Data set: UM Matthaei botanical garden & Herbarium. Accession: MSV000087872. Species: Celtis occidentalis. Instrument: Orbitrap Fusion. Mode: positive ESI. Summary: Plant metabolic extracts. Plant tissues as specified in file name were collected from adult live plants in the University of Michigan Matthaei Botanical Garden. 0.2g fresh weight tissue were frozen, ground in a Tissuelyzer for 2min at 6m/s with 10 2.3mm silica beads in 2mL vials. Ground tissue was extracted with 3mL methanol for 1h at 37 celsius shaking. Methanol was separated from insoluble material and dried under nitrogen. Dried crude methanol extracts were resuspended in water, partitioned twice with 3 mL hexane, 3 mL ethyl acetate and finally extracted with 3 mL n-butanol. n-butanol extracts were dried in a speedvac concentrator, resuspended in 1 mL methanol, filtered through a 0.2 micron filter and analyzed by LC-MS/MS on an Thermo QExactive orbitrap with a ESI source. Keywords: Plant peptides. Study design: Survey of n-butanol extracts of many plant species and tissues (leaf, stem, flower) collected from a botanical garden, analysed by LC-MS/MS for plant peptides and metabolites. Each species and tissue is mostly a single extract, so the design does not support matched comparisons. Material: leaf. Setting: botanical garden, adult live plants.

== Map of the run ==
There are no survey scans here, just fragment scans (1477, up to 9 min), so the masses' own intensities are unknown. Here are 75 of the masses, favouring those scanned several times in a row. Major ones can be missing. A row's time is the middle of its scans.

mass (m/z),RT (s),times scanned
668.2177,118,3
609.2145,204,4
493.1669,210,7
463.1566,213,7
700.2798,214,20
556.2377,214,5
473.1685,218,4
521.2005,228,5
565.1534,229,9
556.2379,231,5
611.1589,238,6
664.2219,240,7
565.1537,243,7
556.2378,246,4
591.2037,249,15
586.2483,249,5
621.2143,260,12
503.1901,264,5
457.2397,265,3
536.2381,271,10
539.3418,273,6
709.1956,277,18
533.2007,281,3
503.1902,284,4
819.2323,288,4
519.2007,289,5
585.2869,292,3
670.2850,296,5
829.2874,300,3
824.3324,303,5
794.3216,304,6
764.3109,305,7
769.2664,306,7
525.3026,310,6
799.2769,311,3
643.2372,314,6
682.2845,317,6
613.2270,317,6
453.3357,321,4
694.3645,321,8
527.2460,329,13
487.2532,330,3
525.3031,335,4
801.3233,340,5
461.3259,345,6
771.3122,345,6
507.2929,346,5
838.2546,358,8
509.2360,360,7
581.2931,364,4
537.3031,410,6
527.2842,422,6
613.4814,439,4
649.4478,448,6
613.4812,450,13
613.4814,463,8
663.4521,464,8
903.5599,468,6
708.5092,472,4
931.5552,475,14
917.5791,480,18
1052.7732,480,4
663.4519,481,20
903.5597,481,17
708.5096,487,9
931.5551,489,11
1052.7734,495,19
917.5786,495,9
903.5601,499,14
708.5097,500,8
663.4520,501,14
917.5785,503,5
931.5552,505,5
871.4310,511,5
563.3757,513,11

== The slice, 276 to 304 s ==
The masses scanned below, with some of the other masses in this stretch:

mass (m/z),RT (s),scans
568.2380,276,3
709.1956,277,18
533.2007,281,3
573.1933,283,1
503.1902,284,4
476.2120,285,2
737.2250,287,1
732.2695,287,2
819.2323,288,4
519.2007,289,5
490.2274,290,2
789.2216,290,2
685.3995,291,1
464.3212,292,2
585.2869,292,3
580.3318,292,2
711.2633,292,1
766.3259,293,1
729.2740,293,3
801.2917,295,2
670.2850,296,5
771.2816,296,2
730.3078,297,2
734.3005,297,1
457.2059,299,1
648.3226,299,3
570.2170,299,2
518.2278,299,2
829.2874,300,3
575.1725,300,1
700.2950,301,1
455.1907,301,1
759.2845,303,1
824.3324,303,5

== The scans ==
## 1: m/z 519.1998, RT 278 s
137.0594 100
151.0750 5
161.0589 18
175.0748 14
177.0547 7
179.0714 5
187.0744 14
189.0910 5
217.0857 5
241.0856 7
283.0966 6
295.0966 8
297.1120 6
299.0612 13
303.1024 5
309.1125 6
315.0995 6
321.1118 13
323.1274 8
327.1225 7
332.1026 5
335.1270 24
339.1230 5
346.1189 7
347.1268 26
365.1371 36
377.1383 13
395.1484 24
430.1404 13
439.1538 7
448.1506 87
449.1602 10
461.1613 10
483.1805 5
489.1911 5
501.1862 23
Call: Composition C30H31O8+; not identified further.
Annotated peaks:
- 137.0594 C8H9O2+
- 151.0750 C9H11O2+
- 161.0589 C10H9O2+
- 175.0748 C11H11O2+
- 177.0547 C10H9O3+
- 179.0714 C10H11O3+
- 189.0910 C12H13O2+
- 217.0857 C13H13O3+
- 241.0856 C15H13O3+
- 283.0966 C17H15O4+
- 295.0966 C18H15O4+
- 297.1120 C18H17O4+
- 303.1024 C20H15O3+
- 309.1125 C19H17O4+
- 321.1118 C20H17O4+
- 323.1274 C20H19O4+
- 327.1225 C19H19O5+
- 335.1270 C21H19O4+
- 339.1230 C20H19O5+
- 347.1268 C22H19O4+
- 365.1371 C22H21O5+
- 377.1383 C23H21O5+
- 395.1484 C23H23O6+
- 430.1404 C26H22O6+•
- 439.1538 C28H23O5+
- 448.1506 C26H24O7+•
- 449.1602 C26H25O7+ (loss of C4H6O)
- 461.1613 C27H25O7+ (loss of C3H6O)
- 483.1805 C30H27O6+ (loss of 2 H2O)
- 489.1911 C29H29O7+ (loss of CH2O)

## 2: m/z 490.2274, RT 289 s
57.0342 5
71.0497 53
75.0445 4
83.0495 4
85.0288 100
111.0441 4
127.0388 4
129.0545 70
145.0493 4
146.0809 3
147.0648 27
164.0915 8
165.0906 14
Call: Tentatively Eugenol rutinoside, C=CCc1ccc(OC2OC(COC3OC(C)C(O)C(O)C3O)C(O)C(O)C2O)c(OC)c1 or a related isomer (C22H32O11, [M+NH4]+).
Chance of each structure for C22H32O11 [M+NH4]+:
- Eugenol rutinoside, C=CCc1ccc(OC2OC(COC3OC(C)C(O)C(O)C3O)C(O)C(O)C2O)c(OC)c1 (0.35)
- not listed (0.65)
Annotated peaks:
- 57.0342 C3H5O+
- 71.0497 C4H7O+
- 75.0445 C3H7O2+
- 83.0495 C5H7O+
- 85.0288 C4H5O2+
- 111.0441 C6H7O2+
- 129.0545 C6H9O3+
- 145.0493 C6H9O4+
- 147.0648 C6H11O4+
- 164.0915 C6H14NO4+
- 165.0906 C10H13O2+

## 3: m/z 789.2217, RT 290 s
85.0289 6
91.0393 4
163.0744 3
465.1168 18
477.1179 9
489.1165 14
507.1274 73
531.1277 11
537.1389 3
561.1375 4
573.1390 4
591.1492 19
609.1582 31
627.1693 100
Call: Precursor loses C6H10O5 to 627.1693, C6H12O6 to 609.1582, C12H20O10 to 465.1168. Low-mass fragments fit 85.0289 C4H5O2+. No confident formula. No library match.

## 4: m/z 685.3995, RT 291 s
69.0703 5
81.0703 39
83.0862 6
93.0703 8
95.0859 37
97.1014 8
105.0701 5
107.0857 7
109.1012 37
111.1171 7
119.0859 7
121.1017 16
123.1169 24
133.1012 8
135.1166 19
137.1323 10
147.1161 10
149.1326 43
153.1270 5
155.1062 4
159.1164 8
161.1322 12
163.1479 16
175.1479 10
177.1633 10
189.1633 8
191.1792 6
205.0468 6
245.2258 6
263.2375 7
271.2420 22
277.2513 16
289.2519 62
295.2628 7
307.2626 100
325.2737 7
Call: Ion C32H61O15+, likely [M+H]+ of C32H60O15; structure open.
Annotated peaks:
- 69.0703 C5H9+
- 81.0703 C6H9+
- 83.0862 C6H11+
- 93.0703 C7H9+
- 95.0859 C7H11+
- 97.1014 C7H13+
- 105.0701 C8H9+
- 107.0857 C8H11+
- 109.1012 C8H13+
- 111.1171 C8H15+
- 119.0859 C9H11+
- 121.1017 C9H13+
- 123.1169 C9H15+
- 133.1012 C10H13+
- 135.1166 C10H15+
- 137.1323 C10H17+
- 147.1161 C11H15+
- 149.1326 C11H17+
- 153.1270 C10H17O+
- 155.1062 C9H15O2+
- 159.1164 C12H15+
- 161.1322 C12H17+
- 163.1479 C12H19+
- 175.1479 C13H19+
- 177.1633 C13H21+
- 189.1633 C14H21+
- 191.1792 C14H23+
- 245.2258 C18H29+
- 263.2375 C18H31O+
- 271.2420 C20H31+
- 289.2519 C20H33O+
- 295.2628 C19H35O2+
- 307.2626 C20H35O2+
- 325.2737 C20H37O3+

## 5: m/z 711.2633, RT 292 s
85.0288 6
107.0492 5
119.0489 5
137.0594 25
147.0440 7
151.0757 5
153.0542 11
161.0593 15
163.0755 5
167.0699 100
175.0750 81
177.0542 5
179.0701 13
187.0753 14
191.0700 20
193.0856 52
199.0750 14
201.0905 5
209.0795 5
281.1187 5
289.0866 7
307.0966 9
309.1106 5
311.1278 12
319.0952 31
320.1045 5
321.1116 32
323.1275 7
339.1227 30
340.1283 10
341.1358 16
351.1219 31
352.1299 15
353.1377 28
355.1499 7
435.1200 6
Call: Best ion formula, uncertain: C37H43O14+.
Annotated peaks:
- 85.0288 C4H5O2+
- 107.0492 C7H7O+
- 119.0489 C8H7O+
- 137.0594 C8H9O2+
- 147.0440 C9H7O2+
- 151.0757 C9H11O2+
- 153.0542 C8H9O3+
- 161.0593 C10H9O2+
- 163.0755 C10H11O2+
- 167.0699 C9H11O3+
- 175.0750 C11H11O2+
- 177.0542 C10H9O3+
- 179.0701 C10H11O3+
- 187.0753 C12H11O2+
- 191.0700 C11H11O3+
- 193.0856 C11H13O3+
- 199.0750 C13H11O2+
- 201.0905 C13H13O2+
- 281.1187 C18H17O3+
- 289.0866 C19H13O3+
- 307.0966 C19H15O4+
- 311.1278 C19H19O4+
- 319.0952 C20H15O4+
- 321.1116 C20H17O4+
- 323.1275 C20H19O4+
- 339.1227 C20H19O5+
- 351.1219 C21H19O5+
- 352.1299 C21H20O5+•
- 353.1377 C21H21O5+
- 355.1499 C28H19+

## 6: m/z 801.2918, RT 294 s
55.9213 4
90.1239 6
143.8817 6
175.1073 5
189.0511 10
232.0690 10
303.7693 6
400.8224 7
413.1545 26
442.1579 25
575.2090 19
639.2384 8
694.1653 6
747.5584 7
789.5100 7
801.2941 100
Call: Best ion formula, uncertain: C38H50NaO17+. This scan alone may not settle the call.

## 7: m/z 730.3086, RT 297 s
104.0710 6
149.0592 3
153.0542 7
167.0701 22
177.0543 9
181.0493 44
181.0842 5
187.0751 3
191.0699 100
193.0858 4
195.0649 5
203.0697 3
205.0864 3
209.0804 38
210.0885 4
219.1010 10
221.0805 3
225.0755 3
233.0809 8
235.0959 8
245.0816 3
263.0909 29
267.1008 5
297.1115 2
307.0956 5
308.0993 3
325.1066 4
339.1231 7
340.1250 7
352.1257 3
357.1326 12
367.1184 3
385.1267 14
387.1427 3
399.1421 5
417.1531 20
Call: Low-mass fragments fit 104.0710 C4H10NO2+. Tentative formulas, best first: C37H48NO14+ 0.31. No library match.

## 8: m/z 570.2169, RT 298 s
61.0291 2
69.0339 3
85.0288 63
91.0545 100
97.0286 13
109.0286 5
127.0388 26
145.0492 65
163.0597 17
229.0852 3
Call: Tentatively O=C(OCc1ccccc1)c1ccccc1OC1OC(COC2OC(CO)C(O)C(O)C2O)C(O)C(O)C1O or a related isomer (C26H32O13, [M+NH4]+).
Chance of each structure for C26H32O13 [M+NH4]+:
- O=C(OCc1ccccc1)c1ccccc1OC1OC(COC2OC(CO)C(O)C(O)C2O)C(O)C(O)C1O (0.18)
- not listed (0.82)
Annotated peaks:
- 85.0288 C4H5O2+
- 91.0545 C7H7+
- 97.0286 C5H5O2+
- 109.0286 C6H5O2+
- 127.0388 C6H7O3+
- 145.0492 C6H9O4+
- 163.0597 C6H11O5+

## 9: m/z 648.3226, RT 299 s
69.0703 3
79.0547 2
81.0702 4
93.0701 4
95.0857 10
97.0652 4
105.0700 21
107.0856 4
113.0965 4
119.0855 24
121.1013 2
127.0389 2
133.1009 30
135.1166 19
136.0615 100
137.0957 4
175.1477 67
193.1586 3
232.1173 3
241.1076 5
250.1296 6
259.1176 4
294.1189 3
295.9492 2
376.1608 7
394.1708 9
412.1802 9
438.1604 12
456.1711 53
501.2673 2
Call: Best ion formula, uncertain: C30H50NO14+. Another ion of the same compound would help confirm this.
Annotated peaks:
- 81.0702 C6H9+
- 93.0701 C7H9+
- 95.0857 C7H11+
- 97.0652 C6H9O+
- 105.0700 C8H9+
- 107.0856 C8H11+
- 119.0855 C9H11+
- 133.1009 C10H13+
- 135.1166 C10H15+
- 136.0615 C4H10NO4+
- 175.1477 C13H19+
- 241.1076 C12H17O5+
- 250.1296 C10H20NO6+
- 259.1176 C12H19O6+
- 376.1608 C16H26NO9+
- 394.1708 C16H28NO10+
- 412.1802 C16H30NO11+
- 438.1604 C17H28NO12+
- 456.1711 C17H30NO13+

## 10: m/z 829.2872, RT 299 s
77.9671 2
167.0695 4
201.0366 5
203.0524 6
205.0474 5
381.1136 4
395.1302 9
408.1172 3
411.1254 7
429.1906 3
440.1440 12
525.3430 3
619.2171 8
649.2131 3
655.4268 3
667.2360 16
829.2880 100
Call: Ion C39H50NaO18+, likely [M+Na]+ of C39H50O18; structure open. Likely class: Lignan glycosides.
Chance of each structure for C39H50O18 [M+Na]+:
- COc1cc(C2OCC3C(c4cc(OC)c(OC(CO)C(O)c5cc(OC)c(OC6OC(CO)C(O)C(O)C6O)c(OC)c5)c(OC)c4)OCC23)cc(OC)c1O (0.29)
- COc1cc(C(O)C(CO)Oc2c(OC)cc(C3OCC4C(c5cc(OC)c(OC6OC(CO)C(O)C(O)C6O)c(OC)c5)OCC34)cc2OC)cc(OC)c1O (0.07)
- COc1cc(C2OCC3C(c4cc(OC)c(OC(CO)C(O)c5ccc(OC)c(OC6OC(CO)C(O)C(O)C6O)c5OC)c(OC)c4)OCC23)cc(OC)c1O (in silico) (0.03)
- not listed (0.61)
Annotated peaks:
- 167.0695 C9H11O3+
- 201.0366 C6H10NaO6+
- 203.0524 C6H12NaO6+
- 205.0474 C9H10NaO4+
- 381.1136 C25H17O4+
- 408.1172 C21H21NaO7+•
- 411.1254 C17H24NaO10+
- 440.1440 C22H25NaO8+•
- 619.2171 C32H36NaO11+
- 667.2360 C33H40NaO13+
- 829.2880 precursor

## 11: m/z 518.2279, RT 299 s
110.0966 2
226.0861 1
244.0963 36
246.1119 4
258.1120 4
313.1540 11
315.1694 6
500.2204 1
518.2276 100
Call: Ion C29H32N3O6+, likely [M+H]+ of C29H31N3O6; structure open.
Annotated peaks:
- 110.0966 C7H12N+
- 244.0963 C14H14NO3+
- 246.1119 C14H16NO3+
- 258.1120 C15H16NO3+
- 313.1540 C18H21N2O3+
- 315.1694 C18H23N2O3+
- 518.2276 precursor

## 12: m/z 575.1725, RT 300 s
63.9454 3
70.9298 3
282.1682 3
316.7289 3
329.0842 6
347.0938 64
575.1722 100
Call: Appears at about the same time as scan 8, and the two masses fit one molecule, C26H32O13, as [M+NH4]+ there and [M+Na]+ here. So this ion is probably C26H32NaO13+.
Annotated peaks:
- 329.0842 C12H18NaO9+
- 347.0938 C12H20NaO10+
- 575.1722 precursor

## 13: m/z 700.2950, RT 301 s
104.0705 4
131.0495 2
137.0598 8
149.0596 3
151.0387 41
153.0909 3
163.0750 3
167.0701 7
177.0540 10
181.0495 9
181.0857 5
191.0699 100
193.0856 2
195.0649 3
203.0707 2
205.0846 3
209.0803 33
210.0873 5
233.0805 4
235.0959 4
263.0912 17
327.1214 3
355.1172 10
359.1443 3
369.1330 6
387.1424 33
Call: Tentative formulas, best first: C36H46NO13+ 0.23. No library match.

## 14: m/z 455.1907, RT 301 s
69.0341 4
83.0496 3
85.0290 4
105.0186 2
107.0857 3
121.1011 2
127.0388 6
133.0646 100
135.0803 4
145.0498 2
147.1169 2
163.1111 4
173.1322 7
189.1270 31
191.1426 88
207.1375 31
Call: Best ion formula, uncertain: C22H31O10+.
Annotated peaks:
- 127.0388 C6H7O3+
- 133.0646 C9H9O+
- 135.0803 C9H11O+
- 173.1322 C13H17+
- 189.1270 C13H17O+
- 191.1426 C13H19O+
- 207.1375 C13H19O2+

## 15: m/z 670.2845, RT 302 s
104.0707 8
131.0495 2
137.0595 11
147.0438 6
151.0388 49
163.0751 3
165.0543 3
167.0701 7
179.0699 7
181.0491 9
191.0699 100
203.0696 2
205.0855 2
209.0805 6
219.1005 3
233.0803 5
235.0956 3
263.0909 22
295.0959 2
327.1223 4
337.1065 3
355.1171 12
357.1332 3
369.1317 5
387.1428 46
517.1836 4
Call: Low-mass fragments fit 104.0707 C4H10NO2+. Tentative formulas, best first: C35H44NO12+ 0.28; C33H45NNaO12+ 0.12. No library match.

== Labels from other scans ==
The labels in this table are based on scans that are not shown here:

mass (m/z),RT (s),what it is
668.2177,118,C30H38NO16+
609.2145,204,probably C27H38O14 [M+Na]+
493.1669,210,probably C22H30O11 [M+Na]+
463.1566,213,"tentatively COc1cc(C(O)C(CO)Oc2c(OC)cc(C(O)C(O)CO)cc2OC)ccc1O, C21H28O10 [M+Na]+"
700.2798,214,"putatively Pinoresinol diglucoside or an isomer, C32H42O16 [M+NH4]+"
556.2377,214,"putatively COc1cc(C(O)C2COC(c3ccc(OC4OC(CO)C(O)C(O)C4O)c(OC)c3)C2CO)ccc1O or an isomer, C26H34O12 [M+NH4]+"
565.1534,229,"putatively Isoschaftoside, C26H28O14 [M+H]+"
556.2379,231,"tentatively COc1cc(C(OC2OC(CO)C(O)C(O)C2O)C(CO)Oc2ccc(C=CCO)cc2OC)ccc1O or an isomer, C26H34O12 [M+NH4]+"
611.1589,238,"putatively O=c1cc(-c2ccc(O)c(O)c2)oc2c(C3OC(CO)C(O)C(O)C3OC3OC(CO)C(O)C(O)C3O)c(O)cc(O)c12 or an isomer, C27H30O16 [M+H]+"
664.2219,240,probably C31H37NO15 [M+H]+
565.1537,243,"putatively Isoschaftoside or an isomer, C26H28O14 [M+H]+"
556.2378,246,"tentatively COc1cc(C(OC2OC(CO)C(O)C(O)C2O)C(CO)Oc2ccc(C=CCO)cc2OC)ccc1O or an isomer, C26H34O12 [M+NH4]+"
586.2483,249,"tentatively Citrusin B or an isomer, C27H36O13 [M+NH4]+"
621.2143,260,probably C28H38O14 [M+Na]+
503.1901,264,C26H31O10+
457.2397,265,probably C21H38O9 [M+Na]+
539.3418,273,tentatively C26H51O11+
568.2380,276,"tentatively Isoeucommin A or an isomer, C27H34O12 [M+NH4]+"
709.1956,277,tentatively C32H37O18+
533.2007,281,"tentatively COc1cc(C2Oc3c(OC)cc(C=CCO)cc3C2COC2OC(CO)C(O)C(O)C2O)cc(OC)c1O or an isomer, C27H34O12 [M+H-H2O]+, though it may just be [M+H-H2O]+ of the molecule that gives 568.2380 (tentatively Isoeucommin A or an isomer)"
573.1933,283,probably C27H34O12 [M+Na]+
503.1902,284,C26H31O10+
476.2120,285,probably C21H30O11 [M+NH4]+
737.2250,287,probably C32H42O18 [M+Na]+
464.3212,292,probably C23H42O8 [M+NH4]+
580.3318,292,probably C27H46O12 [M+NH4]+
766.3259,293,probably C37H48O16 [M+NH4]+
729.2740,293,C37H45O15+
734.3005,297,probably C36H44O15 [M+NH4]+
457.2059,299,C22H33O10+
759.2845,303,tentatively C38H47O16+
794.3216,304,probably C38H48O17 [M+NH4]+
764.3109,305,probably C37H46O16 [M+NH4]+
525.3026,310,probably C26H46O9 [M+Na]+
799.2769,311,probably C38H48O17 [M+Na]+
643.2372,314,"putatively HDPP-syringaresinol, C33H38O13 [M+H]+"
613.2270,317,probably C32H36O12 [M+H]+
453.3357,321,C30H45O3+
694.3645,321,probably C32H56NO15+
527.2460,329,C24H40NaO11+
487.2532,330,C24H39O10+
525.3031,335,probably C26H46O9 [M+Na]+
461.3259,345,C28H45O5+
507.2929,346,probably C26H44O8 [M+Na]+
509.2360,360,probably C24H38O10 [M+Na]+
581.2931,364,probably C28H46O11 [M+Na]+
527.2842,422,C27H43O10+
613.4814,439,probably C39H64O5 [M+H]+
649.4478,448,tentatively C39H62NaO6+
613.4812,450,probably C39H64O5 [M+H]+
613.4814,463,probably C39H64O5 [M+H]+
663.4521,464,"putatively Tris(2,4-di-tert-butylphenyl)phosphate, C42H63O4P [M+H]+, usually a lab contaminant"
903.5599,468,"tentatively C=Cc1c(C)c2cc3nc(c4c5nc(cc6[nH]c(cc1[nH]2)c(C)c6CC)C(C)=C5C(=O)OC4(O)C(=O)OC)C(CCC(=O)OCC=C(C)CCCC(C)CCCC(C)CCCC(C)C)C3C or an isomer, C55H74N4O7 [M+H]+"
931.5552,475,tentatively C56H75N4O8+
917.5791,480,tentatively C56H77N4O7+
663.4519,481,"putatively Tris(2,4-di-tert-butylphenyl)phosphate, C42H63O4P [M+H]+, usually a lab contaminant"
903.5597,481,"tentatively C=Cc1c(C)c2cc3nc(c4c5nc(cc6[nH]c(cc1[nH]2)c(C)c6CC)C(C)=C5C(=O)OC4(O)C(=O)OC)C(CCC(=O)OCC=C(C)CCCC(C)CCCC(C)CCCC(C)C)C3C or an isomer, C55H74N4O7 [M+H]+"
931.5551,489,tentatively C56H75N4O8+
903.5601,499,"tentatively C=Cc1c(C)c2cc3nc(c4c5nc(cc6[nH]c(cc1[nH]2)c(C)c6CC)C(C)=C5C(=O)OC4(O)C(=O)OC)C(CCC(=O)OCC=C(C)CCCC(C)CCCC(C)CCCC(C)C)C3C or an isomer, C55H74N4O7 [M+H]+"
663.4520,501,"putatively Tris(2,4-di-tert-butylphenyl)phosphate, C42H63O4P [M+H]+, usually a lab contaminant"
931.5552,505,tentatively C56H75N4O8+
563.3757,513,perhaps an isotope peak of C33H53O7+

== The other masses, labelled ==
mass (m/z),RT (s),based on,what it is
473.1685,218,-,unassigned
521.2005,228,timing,probably [M+H-H2O]+ of the molecule that gives 556.2379 (C26H34O12)
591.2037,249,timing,probably [M+Na]+ of the molecule that gives 586.2483 (tentatively Citrusin B or an isomer)
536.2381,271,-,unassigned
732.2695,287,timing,probably [M+NH4]+ of the molecule that gives 737.2250 (C32H42O18)
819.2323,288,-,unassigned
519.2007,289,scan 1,C30H31O8+
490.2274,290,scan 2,"tentatively Eugenol rutinoside or an isomer, C22H32O11 [M+NH4]+"
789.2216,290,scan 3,unassigned
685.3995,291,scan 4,probably C32H60O15 [M+H]+
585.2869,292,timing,probably [M+Na]+ of the molecule that gives 580.3318 (C27H46O12)
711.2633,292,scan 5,tentatively C37H43O14+
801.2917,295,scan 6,tentatively C38H50NaO17+
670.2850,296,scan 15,unassigned
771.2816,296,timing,probably [M+Na]+ of the molecule that gives 766.3259 (C37H48O16)
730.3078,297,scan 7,unassigned
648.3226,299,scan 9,tentatively C30H50NO14+
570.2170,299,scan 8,"tentatively O=C(OCc1ccccc1)c1ccccc1OC1OC(COC2OC(CO)C(O)C(O)C2O)C(O)C(O)C1O or an isomer, C26H32O13 [M+NH4]+"
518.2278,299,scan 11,probably C29H31N3O6 [M+H]+
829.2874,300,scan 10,probably C39H50O18 [M+Na]+
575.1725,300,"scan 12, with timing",probably [M+Na]+ of the molecule that gives 570.2170 (C26H32O13)
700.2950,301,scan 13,unassigned
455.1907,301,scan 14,tentatively C22H31O10+
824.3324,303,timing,probably [M+NH4]+ of the molecule that gives 829.2874 (C39H50O18)
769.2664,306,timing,probably [M+Na]+ of the molecule that gives 764.3109 (C37H46O16)
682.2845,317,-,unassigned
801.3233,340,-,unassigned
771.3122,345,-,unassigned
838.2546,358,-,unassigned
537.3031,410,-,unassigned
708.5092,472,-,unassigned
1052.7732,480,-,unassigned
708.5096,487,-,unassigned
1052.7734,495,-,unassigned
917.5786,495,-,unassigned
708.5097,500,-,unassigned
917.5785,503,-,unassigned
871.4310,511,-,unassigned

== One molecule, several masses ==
- At 231 s, 2 masses probably come from one molecule, tentatively COc1cc(C(OC2OC(CO)C(O)C(O)C2O)C(CO)Oc2ccc(C=CCO)cc2OC)ccc1O or an isomer (C26H34O12): 556.2379 [M+NH4]+ and 521.2005 [M+H-H2O]+.
- At 249 s, 2 masses probably come from one molecule, tentatively Citrusin B or an isomer (C27H36O13): 586.2483 [M+NH4]+ and 591.2037 [M+Na]+.
- At 287 s, 2 masses probably come from one molecule, C32H42O18: 737.2250 [M+Na]+ and 732.2695 [M+NH4]+.
- At 292 s, 2 masses probably come from one molecule, C27H46O12: 580.3318 [M+NH4]+ and 585.2869 [M+Na]+.
- At 293 s, 2 masses probably come from one molecule, C37H48O16: 766.3259 [M+NH4]+ and 771.2816 [M+Na]+.
- At 299 s, 2 masses probably come from one molecule, tentatively O=C(OCc1ccccc1)c1ccccc1OC1OC(COC2OC(CO)C(O)C(O)C2O)C(O)C(O)C1O or an isomer (C26H32O13): 570.2170 [M+NH4]+ and 575.1725 [M+Na]+.
- At 300 s, 2 masses probably come from one molecule, C39H50O18: 829.2874 [M+Na]+ and 824.3324 [M+NH4]+.
- At 305 s, 2 masses probably come from one molecule, C37H46O16: 764.3109 [M+NH4]+ and 769.2664 [M+Na]+.